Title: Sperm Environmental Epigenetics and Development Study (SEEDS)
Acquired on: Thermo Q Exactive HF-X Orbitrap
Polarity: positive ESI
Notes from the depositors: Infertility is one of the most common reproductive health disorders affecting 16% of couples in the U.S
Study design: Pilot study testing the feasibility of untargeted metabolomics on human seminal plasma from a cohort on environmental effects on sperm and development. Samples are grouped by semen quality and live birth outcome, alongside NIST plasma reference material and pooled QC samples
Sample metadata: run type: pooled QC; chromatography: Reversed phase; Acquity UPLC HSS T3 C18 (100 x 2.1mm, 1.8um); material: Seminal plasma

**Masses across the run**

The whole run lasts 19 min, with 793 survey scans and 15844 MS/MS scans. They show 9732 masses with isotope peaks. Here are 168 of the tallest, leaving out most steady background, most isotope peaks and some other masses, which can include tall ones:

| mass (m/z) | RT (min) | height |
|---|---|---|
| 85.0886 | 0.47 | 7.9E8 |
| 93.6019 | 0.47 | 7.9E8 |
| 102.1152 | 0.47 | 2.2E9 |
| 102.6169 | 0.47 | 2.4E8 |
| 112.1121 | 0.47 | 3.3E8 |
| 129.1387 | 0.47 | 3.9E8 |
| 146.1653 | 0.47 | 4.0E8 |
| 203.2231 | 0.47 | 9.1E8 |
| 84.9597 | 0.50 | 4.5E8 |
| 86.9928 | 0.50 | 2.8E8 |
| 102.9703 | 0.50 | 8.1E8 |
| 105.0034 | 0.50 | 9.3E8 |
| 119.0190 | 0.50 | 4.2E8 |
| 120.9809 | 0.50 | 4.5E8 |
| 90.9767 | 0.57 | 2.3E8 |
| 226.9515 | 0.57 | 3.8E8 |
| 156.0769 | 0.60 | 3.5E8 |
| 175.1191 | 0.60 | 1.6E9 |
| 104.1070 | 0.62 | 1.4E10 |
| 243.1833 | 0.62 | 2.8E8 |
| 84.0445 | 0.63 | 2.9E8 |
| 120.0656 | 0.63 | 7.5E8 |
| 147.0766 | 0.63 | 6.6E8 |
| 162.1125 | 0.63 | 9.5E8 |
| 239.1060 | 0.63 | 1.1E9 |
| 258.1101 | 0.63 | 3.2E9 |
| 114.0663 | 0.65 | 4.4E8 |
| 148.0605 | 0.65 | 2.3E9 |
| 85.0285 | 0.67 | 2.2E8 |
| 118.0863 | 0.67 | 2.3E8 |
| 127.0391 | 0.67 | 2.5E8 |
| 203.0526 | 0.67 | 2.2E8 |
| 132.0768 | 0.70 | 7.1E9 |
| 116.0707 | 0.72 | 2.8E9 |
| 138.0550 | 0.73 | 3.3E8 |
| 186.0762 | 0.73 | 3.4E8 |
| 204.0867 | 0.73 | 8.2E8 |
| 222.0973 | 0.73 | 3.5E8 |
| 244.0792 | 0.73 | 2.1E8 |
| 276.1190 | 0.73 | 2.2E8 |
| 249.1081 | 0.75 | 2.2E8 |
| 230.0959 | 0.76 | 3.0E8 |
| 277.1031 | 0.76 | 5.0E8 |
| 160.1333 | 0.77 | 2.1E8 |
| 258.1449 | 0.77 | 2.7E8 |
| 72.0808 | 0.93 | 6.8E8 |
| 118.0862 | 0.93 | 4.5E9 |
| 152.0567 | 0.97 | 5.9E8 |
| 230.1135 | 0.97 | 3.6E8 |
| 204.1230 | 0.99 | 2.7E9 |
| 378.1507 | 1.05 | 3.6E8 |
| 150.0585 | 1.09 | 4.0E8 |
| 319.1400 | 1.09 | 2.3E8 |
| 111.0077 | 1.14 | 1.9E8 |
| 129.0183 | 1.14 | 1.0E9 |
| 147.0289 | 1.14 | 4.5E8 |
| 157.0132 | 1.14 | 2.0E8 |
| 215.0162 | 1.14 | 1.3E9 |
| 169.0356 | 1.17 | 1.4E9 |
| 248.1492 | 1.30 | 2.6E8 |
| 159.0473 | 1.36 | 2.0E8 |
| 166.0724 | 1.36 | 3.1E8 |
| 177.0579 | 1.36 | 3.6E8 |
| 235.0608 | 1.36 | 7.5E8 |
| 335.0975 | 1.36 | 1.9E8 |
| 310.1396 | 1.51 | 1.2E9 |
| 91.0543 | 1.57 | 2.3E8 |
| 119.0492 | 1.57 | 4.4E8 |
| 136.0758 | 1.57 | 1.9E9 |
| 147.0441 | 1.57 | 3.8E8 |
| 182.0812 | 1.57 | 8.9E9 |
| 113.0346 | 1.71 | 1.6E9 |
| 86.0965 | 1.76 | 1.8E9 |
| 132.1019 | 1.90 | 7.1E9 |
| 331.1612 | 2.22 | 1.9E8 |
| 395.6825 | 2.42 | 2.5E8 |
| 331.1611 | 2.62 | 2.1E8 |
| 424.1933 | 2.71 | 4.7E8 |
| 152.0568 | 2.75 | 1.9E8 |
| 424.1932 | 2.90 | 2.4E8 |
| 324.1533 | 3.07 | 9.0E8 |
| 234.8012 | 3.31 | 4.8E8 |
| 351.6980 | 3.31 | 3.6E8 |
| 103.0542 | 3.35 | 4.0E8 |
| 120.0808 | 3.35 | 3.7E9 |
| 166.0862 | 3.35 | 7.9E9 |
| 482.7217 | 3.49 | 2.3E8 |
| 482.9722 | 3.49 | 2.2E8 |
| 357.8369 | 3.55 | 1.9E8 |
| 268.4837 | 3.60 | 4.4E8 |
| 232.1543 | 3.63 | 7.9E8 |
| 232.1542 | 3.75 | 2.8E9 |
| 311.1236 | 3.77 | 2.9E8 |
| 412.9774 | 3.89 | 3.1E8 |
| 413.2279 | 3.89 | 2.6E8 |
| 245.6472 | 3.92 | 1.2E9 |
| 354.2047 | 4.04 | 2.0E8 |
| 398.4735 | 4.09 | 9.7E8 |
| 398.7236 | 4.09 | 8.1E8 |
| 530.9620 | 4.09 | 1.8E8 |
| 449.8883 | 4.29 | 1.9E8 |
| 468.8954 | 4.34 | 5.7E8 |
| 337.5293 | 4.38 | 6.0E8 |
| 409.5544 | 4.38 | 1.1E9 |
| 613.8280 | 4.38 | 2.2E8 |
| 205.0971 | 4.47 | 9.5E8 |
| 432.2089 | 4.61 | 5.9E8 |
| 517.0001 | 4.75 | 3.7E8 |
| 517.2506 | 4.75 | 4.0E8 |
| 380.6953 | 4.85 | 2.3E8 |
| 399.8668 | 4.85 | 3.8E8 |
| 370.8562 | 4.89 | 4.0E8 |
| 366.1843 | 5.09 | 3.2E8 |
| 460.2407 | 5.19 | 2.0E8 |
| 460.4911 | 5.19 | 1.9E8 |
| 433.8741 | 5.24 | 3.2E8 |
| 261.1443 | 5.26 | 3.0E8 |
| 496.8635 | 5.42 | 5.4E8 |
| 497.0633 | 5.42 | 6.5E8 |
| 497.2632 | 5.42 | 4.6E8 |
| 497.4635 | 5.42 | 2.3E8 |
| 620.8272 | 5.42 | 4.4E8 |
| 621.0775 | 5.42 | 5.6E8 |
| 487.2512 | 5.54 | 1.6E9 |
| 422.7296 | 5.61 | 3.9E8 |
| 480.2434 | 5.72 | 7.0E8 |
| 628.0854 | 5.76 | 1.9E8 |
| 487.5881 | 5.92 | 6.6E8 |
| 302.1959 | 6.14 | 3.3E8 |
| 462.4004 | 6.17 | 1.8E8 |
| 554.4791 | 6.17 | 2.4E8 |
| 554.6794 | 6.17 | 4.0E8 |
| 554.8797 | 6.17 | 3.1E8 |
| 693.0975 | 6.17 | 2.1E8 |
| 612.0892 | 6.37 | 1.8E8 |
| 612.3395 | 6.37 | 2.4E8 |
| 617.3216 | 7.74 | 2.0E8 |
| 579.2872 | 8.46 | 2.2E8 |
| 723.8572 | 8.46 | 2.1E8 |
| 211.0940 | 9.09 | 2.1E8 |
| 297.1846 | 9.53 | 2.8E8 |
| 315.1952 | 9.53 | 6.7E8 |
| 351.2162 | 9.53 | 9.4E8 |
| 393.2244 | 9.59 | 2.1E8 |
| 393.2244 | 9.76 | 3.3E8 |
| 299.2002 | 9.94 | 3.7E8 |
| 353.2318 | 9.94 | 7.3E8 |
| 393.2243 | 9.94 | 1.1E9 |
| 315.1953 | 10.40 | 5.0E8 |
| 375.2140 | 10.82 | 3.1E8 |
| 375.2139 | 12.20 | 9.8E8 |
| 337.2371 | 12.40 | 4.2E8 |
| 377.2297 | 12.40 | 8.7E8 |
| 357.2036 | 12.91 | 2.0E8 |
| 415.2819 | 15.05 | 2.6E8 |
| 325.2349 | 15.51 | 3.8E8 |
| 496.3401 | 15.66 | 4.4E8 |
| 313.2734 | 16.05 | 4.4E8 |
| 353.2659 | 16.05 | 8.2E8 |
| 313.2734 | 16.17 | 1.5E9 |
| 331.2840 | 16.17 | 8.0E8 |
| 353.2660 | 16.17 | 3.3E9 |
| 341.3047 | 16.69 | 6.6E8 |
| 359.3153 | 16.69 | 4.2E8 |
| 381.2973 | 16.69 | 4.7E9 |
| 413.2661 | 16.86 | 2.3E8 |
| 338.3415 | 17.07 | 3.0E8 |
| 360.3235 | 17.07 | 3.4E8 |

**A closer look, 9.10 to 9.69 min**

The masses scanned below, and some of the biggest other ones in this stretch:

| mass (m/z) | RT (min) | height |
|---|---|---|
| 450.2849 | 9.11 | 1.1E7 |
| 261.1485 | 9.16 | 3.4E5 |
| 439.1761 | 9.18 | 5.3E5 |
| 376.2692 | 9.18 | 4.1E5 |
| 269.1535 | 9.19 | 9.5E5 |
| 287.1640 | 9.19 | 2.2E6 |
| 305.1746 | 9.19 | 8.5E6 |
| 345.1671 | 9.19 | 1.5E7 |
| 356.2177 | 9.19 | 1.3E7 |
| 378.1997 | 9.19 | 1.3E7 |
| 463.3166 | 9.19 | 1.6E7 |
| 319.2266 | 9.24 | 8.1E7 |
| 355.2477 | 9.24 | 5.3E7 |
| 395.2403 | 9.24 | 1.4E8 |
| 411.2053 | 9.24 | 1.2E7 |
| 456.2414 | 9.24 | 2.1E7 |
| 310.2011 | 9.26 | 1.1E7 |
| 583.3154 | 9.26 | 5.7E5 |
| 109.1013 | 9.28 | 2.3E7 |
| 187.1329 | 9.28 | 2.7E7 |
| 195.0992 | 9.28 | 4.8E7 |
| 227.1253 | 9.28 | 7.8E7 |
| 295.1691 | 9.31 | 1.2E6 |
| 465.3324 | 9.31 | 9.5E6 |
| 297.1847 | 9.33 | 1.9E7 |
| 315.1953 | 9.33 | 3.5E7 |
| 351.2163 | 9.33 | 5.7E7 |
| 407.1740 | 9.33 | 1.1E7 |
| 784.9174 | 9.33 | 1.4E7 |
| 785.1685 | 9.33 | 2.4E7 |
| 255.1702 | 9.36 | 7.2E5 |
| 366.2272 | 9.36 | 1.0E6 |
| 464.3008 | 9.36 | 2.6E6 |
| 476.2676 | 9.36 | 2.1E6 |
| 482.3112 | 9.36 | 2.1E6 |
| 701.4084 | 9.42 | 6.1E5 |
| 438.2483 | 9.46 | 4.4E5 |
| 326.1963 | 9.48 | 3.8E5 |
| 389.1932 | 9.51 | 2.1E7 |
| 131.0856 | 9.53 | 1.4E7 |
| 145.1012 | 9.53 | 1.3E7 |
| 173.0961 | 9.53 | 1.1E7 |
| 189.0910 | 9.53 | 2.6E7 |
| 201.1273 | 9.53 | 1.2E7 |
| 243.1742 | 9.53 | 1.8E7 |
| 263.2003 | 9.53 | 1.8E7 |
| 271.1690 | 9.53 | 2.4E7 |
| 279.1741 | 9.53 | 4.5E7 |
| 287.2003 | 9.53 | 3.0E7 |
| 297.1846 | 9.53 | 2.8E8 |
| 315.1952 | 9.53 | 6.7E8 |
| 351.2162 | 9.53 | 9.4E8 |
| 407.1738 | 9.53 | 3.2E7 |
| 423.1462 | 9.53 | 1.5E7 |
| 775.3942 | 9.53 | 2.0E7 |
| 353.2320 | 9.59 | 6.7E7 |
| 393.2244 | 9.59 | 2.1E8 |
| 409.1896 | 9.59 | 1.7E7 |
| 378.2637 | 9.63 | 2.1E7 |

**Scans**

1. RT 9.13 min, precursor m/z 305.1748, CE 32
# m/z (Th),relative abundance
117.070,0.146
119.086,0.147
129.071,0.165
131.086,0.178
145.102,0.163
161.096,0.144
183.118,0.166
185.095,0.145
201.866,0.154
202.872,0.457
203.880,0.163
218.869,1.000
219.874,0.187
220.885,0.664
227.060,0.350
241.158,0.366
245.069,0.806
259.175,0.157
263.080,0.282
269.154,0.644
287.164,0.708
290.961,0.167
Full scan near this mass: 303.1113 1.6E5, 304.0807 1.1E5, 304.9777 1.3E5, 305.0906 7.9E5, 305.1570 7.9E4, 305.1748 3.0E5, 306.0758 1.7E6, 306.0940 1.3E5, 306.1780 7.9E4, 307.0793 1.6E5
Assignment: Ion formula C18H25O4+; adduct and structure open. A better scan would help confirm this. The spectrum may be mixed.

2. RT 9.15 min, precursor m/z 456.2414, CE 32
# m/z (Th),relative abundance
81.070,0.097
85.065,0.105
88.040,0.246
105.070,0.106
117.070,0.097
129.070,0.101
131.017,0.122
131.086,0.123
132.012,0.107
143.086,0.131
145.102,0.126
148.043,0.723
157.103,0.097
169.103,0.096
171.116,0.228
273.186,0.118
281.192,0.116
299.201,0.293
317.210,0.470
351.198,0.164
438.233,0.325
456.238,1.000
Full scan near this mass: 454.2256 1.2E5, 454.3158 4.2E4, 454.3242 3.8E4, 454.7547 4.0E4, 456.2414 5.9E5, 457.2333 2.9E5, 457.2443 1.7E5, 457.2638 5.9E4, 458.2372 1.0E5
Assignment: Small ions: 171.116 C13H15+, 145.102 C11H13+, 143.086 C11H11+, 129.070 C10H9+, 117.070 C9H9+, 105.070 C8H9+, 88.040 C3H6NO2+, 85.065 C5H9O+, 81.070 C6H9+. No confident formula. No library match.

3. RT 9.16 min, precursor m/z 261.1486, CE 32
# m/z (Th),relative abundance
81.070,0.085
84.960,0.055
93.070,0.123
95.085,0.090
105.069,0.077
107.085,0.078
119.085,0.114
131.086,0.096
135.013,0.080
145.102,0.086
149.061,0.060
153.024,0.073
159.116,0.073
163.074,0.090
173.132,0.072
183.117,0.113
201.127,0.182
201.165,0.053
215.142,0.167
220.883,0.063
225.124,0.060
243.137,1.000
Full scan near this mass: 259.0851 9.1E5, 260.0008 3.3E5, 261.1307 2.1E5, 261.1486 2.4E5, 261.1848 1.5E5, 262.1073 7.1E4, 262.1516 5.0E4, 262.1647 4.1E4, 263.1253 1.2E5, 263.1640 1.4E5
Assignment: Ion formula C16H21O3+; adduct and structure open.
Fragment ions:
- 243.137 C16H19O2+
- 201.127 C14H17O+
- 183.117 C14H15+
- 173.132 C13H17+
- 159.116 C12H15+
- 149.061 C9H9O2+
- 145.102 C11H13+
- 131.086 C10H11+
- 119.085 C9H11+
- 107.085 C8H11+
- 105.069 C8H9+
- 95.085 C7H11+
- 93.070 C7H9+
- 81.070 C6H9+

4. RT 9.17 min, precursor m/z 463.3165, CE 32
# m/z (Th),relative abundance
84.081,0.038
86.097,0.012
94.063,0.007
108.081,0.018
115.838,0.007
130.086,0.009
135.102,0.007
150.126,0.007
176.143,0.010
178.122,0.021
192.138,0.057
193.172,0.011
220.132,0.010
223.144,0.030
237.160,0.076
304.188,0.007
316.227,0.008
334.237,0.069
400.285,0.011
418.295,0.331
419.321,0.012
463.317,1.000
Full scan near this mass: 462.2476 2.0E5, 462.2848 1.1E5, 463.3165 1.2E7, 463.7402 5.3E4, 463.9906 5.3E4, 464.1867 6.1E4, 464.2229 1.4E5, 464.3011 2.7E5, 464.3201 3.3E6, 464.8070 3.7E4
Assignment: Tentative composition C26H43N2O5+.
Fragment ions:
- 463.317 precursor
- 418.295 C25H40NO4+
- 334.237 C20H32NO3+
- 237.160 C13H21N2O2+
- 223.144 C12H19N2O2+
- 192.138 C12H18NO+
- 178.122 C11H16NO+
- 108.081 C7H10N+
- 84.081 C5H10N+

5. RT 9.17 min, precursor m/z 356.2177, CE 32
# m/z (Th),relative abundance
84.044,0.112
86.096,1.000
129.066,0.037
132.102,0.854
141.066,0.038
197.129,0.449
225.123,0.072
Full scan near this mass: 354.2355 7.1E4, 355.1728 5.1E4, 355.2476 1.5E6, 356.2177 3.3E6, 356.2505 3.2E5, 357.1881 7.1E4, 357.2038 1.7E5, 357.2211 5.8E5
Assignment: Ion formula C17H30N3O5+; adduct and structure open.
Fragment ions:
- 225.123 C11H17N2O3+
- 197.129 C10H17N2O2+
- 132.102 C6H14NO2+
- 86.096 C5H12N+
- 84.044 C4H6NO+

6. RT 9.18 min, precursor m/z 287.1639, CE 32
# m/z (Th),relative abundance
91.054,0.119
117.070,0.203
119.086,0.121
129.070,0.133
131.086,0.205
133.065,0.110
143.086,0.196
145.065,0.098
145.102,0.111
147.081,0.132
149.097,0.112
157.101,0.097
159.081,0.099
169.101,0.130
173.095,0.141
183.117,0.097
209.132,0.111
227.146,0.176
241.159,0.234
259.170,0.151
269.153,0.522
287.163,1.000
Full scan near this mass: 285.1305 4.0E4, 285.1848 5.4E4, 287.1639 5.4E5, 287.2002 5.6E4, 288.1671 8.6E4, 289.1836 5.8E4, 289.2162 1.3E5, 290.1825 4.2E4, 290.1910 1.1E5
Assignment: Elutes with scan 1, and together they fit one molecule, C18H24O4, as [M+H]+ there and [M+H-H2O]+ here. The ion is then C18H23O3+.
Fragment ions:
- 287.163 precursor
- 269.153 C18H21O2+
- 241.159 C17H21O+
- 209.132 C16H17+
- 183.117 C14H15+
- 169.101 C13H13+
- 159.081 C11H11O+
- 157.101 C12H13+
- 145.102 C11H13+
- 145.065 C10H9O+
- 143.086 C11H11+
- 133.065 C9H9O+
- 131.086 C10H11+
- 129.070 C10H9+
- 119.086 C9H11+
- 117.070 C9H9+
- 91.054 C7H7+

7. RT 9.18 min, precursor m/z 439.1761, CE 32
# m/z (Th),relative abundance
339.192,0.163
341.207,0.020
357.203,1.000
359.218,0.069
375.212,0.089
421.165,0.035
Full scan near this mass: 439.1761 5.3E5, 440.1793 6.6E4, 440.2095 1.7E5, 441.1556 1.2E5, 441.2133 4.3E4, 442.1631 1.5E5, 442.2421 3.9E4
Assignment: Ion formula C18H27N6O5S+; adduct and structure open. Another ion of the same compound would help confirm this.
Fragment ions:
- 357.203 C18H25N6O2+

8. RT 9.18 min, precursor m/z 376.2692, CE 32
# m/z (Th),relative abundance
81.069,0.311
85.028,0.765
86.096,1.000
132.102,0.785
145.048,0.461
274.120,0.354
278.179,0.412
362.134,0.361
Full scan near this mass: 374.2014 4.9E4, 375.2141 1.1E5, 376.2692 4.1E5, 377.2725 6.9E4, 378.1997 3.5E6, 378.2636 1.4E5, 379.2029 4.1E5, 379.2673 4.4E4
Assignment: Tentative composition C19H38NO6+.
Fragment ions:
- 132.102 C6H14NO2+
- 86.096 C5H12N+
- 85.028 C4H5O2+
- 81.069 C6H9+

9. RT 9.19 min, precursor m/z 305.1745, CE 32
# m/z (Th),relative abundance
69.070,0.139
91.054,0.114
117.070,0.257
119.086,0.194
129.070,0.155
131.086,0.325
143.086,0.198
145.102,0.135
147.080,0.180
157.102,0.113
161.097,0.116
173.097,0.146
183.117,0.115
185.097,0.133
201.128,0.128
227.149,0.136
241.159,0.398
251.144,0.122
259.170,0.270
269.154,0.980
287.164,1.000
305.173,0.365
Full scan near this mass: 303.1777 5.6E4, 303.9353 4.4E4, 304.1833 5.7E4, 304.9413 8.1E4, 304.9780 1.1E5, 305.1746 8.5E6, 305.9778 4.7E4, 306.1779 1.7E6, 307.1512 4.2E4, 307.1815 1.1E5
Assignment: Ion formula C18H25O4+; adduct and structure open.
Fragment ions:
- 305.173 precursor
- 287.164 C18H23O3+
- 269.154 C18H21O2+
- 259.170 C17H23O2+
- 251.144 C18H19O+
- 241.159 C17H21O+
- 201.128 C14H17O+
- 185.097 C13H13O+
- 183.117 C14H15+
- 173.097 C12H13O+
- 161.097 C11H13O+
- 157.102 C12H13+
- 147.080 C10H11O+
- 145.102 C11H13+
- 143.086 C11H11+
- 131.086 C10H11+
- 129.070 C10H9+
- 119.086 C9H11+
- 117.070 C9H9+
- 91.054 C7H7+
- 69.070 C5H9+

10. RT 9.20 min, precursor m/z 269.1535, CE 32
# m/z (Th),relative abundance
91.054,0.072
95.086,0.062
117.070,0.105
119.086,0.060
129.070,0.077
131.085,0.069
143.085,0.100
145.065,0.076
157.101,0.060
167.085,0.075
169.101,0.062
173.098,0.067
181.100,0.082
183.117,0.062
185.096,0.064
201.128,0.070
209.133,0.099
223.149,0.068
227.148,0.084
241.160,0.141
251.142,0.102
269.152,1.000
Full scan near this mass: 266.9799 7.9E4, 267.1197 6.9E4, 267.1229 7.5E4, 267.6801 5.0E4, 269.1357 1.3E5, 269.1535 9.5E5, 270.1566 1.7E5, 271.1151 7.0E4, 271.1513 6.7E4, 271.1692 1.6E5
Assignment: Appears at about the same time as scan 1, and together they fit one molecule, C18H24O4, as [M+H]+ there and [M+H-2H2O]+ here. That would make the ion C18H21O2+.
Fragment ions:
- 269.152 precursor
- 241.160 C17H21O+
- 209.133 C16H17+
- 201.128 C14H17O+
- 185.096 C13H13O+
- 183.117 C14H15+
- 181.100 C14H13+
- 169.101 C13H13+
- 167.085 C13H11+
- 157.101 C12H13+
- 145.065 C10H9O+
- 143.085 C11H11+
- 131.085 C10H11+
- 129.070 C10H9+
- 119.086 C9H11+
- 117.070 C9H9+
- 95.086 C7H11+
- 91.054 C7H7+

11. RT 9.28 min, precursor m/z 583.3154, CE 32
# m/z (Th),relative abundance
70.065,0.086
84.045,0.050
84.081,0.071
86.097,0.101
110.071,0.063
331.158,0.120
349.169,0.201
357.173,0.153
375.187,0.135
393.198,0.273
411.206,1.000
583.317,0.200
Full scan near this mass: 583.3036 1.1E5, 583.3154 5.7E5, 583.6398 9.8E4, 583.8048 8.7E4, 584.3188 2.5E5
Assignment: Small ions: 110.071 C5H8N3+, 86.097 C5H12N+, 84.081 C5H10N+, 84.045 C4H6NO+, 70.065 C4H8N+. No confident formula. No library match.

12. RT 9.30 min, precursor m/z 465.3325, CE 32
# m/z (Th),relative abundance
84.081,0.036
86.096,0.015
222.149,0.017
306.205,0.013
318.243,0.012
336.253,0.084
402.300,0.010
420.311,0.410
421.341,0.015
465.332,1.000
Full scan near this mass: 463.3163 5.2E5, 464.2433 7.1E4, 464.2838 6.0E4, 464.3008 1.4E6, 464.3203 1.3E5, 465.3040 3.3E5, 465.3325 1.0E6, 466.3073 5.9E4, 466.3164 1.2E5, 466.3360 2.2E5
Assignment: Tentative composition C26H45N2O5+.
Fragment ions:
- 465.332 precursor
- 420.311 C25H42NO4+
- 336.253 C20H34NO3+
- 222.149 C13H20NO2+
- 84.081 C5H10N+

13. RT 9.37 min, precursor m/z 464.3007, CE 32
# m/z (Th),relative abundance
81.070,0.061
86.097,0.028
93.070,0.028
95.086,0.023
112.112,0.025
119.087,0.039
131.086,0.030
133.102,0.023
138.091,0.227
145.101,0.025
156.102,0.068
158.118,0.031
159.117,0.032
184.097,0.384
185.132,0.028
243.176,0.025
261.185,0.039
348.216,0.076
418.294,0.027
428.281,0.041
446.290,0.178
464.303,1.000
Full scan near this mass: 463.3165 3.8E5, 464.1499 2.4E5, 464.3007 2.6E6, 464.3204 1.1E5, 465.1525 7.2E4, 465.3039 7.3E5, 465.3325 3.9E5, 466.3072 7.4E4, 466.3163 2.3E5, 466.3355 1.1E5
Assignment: Ion formula C26H42NO6+; adduct and structure open.
Fragment ions:
- 464.303 precursor
- 446.290 C26H40NO5+
- 428.281 C26H38NO4+
- 418.294 C25H40NO4+
- 348.216 C20H30NO4+
- 261.185 C17H25O2+
- 185.132 C14H17+
- 184.097 C9H14NO3+
- 159.117 C12H15+
- 158.118 C8H16NO2+
- 156.102 C8H14NO2+
- 145.101 C11H13+
- 138.091 C8H12NO+
- 131.086 C10H11+
- 112.112 C7H14N+
- 95.086 C7H11+
- 93.070 C7H9+
- 86.097 C5H12N+
- 81.070 C6H9+

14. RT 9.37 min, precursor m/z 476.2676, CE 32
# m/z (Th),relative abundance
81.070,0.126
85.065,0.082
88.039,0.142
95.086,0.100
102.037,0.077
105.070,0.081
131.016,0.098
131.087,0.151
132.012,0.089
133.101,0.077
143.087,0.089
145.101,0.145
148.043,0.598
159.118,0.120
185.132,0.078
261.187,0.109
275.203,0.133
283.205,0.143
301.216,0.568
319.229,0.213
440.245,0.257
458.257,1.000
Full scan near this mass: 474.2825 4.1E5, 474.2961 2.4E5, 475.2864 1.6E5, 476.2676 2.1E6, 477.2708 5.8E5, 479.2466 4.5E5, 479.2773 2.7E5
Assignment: Ion C23H42NO7S+, likely [M+H]+ of C23H41NO7S; structure open. Class: Fatty Acyls.
Fragment ions:
- 458.257 C23H40NO6S+
- 301.216 C20H29O2+
- 283.205 C20H27O+
- 185.132 C14H17+
- 148.043 C5H10NO2S+
- 145.101 C11H13+
- 143.087 C11H11+
- 133.101 C10H13+
- 132.012 C4H6NO2S+
- 131.016 C5H7O2S+
- 105.070 C8H9+
- 102.037 C4H8NS+
- 95.086 C7H11+
- 88.039 C3H6NO2+
- 85.065 C5H9O+
- 81.070 C6H9+

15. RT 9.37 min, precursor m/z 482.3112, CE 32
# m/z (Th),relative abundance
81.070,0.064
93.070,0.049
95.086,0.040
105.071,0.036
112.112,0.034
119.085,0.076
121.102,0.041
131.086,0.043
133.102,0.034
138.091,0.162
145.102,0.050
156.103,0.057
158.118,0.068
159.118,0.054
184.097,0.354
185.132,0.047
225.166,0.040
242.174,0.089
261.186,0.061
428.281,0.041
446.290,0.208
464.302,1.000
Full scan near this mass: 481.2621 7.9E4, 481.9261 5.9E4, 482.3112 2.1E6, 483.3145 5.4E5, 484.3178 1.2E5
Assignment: Ion formula C26H44NO7+; adduct and structure open.
Fragment ions:
- 464.302 C26H42NO6+
- 446.290 C26H40NO5+
- 428.281 C26H38NO4+
- 261.186 C17H25O2+
- 242.174 C13H24NO3+
- 185.132 C14H17+
- 184.097 C9H14NO3+
- 159.118 C12H15+
- 158.118 C8H16NO2+
- 156.103 C8H14NO2+
- 145.102 C11H13+
- 138.091 C8H12NO+
- 131.086 C10H11+
- 121.102 C9H13+
- 119.085 C9H11+
- 93.070 C7H9+
- 81.070 C6H9+

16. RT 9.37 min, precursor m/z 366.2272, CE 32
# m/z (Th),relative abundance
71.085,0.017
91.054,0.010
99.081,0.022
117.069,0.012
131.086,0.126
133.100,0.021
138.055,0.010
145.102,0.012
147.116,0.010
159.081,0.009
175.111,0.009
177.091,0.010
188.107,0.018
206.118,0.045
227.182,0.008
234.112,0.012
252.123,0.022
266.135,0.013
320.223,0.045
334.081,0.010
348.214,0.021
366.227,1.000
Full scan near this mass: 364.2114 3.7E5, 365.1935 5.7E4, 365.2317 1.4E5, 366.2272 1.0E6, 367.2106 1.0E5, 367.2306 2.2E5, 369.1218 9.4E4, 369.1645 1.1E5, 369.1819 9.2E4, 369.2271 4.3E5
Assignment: Ion formula C20H32NO5+; adduct and structure open.
Fragment ions:
- 366.227 precursor
- 320.223 C19H30NO3+
- 252.123 C13H18NO4+
- 234.112 C13H16NO3+
- 206.118 C12H16NO2+
- 188.107 C12H14NO+
- 177.091 C11H13O2+
- 159.081 C11H11O+
- 147.116 C11H15+
- 145.102 C11H13+
- 138.055 C7H8NO2+
- 133.100 C10H13+
- 131.086 C10H11+
- 117.069 C9H9+
- 99.081 C6H11O+
- 91.054 C7H7+
- 71.085 C5H11+

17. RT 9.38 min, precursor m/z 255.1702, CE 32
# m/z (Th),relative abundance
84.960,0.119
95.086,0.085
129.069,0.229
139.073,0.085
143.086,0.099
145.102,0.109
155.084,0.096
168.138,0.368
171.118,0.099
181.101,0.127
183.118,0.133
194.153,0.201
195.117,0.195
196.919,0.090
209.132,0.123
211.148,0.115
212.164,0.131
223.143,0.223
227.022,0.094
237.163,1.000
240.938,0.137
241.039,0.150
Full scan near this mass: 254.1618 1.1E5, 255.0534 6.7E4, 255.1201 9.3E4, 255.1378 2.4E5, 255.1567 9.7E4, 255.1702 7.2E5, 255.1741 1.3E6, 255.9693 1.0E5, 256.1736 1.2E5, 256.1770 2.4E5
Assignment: Small ions: 168.138 C10H18NO+, 95.086 C7H11+. No confident formula. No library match. The spectrum may be mixed.

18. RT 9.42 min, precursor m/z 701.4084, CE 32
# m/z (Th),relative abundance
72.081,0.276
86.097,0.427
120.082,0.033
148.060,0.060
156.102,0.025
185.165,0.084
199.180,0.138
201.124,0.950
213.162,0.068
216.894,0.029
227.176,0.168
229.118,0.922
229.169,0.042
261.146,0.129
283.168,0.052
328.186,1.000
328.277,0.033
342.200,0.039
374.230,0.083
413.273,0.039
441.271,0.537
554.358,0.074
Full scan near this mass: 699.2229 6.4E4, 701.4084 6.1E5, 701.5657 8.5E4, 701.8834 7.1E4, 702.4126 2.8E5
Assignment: Ion C32H57N6O11+, likely [M+H]+ of C32H56N6O11; structure open.
Fragment ions:
- 374.230 C17H32N3O6+
- 328.186 C15H26N3O5+
- 261.146 C12H17N6O+
- 229.169 C15H21N2+
- 229.118 C10H17N2O4+
- 227.176 C12H23N2O2+
- 201.124 C9H17N2O3+
- 199.180 C11H23N2O+
- 185.165 C10H21N2O+
- 148.060 C5H10NO4+
- 86.097 C5H12N+
- 72.081 C4H10N+

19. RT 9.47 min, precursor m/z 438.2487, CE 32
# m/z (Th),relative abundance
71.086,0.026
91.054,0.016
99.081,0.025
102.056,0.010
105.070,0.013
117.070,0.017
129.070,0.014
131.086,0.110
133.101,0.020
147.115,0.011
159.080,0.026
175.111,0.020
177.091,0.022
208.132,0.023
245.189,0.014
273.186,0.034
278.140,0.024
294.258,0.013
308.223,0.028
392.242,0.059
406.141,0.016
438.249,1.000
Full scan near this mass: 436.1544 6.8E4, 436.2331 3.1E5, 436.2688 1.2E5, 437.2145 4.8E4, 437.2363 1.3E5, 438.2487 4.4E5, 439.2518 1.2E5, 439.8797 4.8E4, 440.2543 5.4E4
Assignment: Ion formula C23H36NO7+; adduct and structure open. Class: Carboxylic acids and derivatives.
Fragment ions:
- 438.249 precursor
- 392.242 C22H34NO5+
- 308.223 C18H30NO3+
- 278.140 C15H20NO4+
- 273.186 C18H25O2+
- 177.091 C11H13O2+
- 175.111 C12H15O+
- 159.080 C11H11O+
- 133.101 C10H13+
- 131.086 C10H11+
- 129.070 C10H9+
- 117.070 C9H9+
- 105.070 C8H9+
- 102.056 C4H8NO2+
- 99.081 C6H11O+
- 91.054 C7H7+
- 71.086 C5H11+

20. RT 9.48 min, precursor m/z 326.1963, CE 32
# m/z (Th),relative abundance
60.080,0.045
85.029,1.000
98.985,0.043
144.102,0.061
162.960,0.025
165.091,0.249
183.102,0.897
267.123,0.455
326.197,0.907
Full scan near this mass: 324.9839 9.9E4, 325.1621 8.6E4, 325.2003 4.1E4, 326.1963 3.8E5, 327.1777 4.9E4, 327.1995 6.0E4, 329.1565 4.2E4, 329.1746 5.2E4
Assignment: Lipid: CAR 10:3;O (C17H27NO5, [M+H]+). Only the carbons, unsaturation and extra oxygens of the chain are known.
Fragment ions:
- 326.197 precursor
- 267.123 C14H19O5+
- 183.102 C10H15O3+
- 165.091 C10H13O2+
- 144.102 C7H14NO2+
- 85.029 C4H5O2+
- 60.080 C3H10N+

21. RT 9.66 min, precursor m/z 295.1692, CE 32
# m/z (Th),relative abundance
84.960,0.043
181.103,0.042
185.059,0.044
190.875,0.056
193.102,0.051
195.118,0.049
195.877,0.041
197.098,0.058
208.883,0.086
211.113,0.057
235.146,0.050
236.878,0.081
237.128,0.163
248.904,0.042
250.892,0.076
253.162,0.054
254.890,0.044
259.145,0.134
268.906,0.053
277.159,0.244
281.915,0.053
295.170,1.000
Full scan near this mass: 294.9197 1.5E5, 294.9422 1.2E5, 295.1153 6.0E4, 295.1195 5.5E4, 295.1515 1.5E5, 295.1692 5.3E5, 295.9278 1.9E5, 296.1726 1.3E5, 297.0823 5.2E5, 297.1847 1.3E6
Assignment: Tentative composition C20H23O2+.

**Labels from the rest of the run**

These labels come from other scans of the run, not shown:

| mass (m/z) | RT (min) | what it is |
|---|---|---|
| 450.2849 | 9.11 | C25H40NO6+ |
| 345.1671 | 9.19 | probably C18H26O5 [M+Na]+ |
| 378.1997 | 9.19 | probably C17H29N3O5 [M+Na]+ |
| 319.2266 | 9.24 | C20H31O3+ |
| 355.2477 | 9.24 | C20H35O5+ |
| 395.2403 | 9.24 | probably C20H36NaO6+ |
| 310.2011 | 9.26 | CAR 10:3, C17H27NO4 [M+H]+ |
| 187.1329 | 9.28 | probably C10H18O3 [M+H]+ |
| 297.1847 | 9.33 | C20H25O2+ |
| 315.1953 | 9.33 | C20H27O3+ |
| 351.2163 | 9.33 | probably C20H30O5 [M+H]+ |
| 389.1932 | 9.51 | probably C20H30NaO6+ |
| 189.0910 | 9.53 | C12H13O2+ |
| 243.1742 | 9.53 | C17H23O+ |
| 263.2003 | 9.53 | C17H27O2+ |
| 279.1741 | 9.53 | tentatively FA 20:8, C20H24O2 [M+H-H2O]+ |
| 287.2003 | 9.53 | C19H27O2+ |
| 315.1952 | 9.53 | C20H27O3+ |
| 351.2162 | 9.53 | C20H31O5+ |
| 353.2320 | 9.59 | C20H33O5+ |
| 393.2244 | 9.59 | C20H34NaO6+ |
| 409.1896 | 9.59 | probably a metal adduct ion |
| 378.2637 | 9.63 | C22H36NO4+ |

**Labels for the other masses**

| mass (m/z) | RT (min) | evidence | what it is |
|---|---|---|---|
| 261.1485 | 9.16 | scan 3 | C16H21O3+ |
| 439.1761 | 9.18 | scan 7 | probably C18H27N6O5S+ |
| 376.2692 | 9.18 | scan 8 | tentatively C19H38NO6+ |
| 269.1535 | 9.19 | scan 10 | C18H21O2+ |
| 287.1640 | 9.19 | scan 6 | C18H23O3+ |
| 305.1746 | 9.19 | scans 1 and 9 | probably C18H25O4+ (the spectrum may be mixed) |
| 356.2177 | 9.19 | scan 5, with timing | probably [M+H]+ of the molecule that gives 378.1997 (C17H29N3O5) |
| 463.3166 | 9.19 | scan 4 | tentatively C26H43N2O5+ |
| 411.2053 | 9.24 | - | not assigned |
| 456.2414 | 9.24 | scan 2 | not assigned |
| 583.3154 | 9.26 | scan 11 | not assigned |
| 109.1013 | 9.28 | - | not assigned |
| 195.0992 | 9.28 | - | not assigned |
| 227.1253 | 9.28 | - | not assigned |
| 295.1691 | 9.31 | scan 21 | tentatively C20H23O2+ |
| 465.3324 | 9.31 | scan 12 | tentatively C26H45N2O5+ |
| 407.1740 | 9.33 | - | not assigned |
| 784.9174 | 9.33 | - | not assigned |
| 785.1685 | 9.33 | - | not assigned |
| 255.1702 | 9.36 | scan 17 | not assigned |
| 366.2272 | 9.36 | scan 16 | C20H32NO5+ |
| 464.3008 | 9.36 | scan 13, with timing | C26H42NO6+, probably an in-source fragment of the molecule that gives 482.3112 (C26H44NO7+) |
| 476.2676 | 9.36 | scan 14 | probably C23H41NO7S [M+H]+ |
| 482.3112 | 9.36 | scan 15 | C26H44NO7+ |
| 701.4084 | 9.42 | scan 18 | probably C32H56N6O11 [M+H]+ |
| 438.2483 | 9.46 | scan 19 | C23H36NO7+ |
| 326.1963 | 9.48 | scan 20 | CAR 10:3;O, C17H27NO5 [M+H]+ |
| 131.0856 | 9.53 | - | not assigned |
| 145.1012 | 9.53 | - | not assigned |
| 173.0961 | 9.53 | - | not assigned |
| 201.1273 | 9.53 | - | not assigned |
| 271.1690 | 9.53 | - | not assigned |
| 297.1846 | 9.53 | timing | probably [M+H]+ of the molecule that gives 279.1741 (tentatively FA 20:8) |
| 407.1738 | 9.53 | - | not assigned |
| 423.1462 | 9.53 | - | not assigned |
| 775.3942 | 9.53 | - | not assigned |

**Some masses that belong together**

- At 9.19 min, 2 masses probably come from one molecule, C17H29N3O5: 378.1997 [M+Na]+ and 356.2177 [M+H]+.
- At 9.53 min, 2 masses probably come from one molecule, tentatively FA 20:8 (C20H24O2): 279.1741 [M+H-H2O]+ and 297.1846 [M+H]+.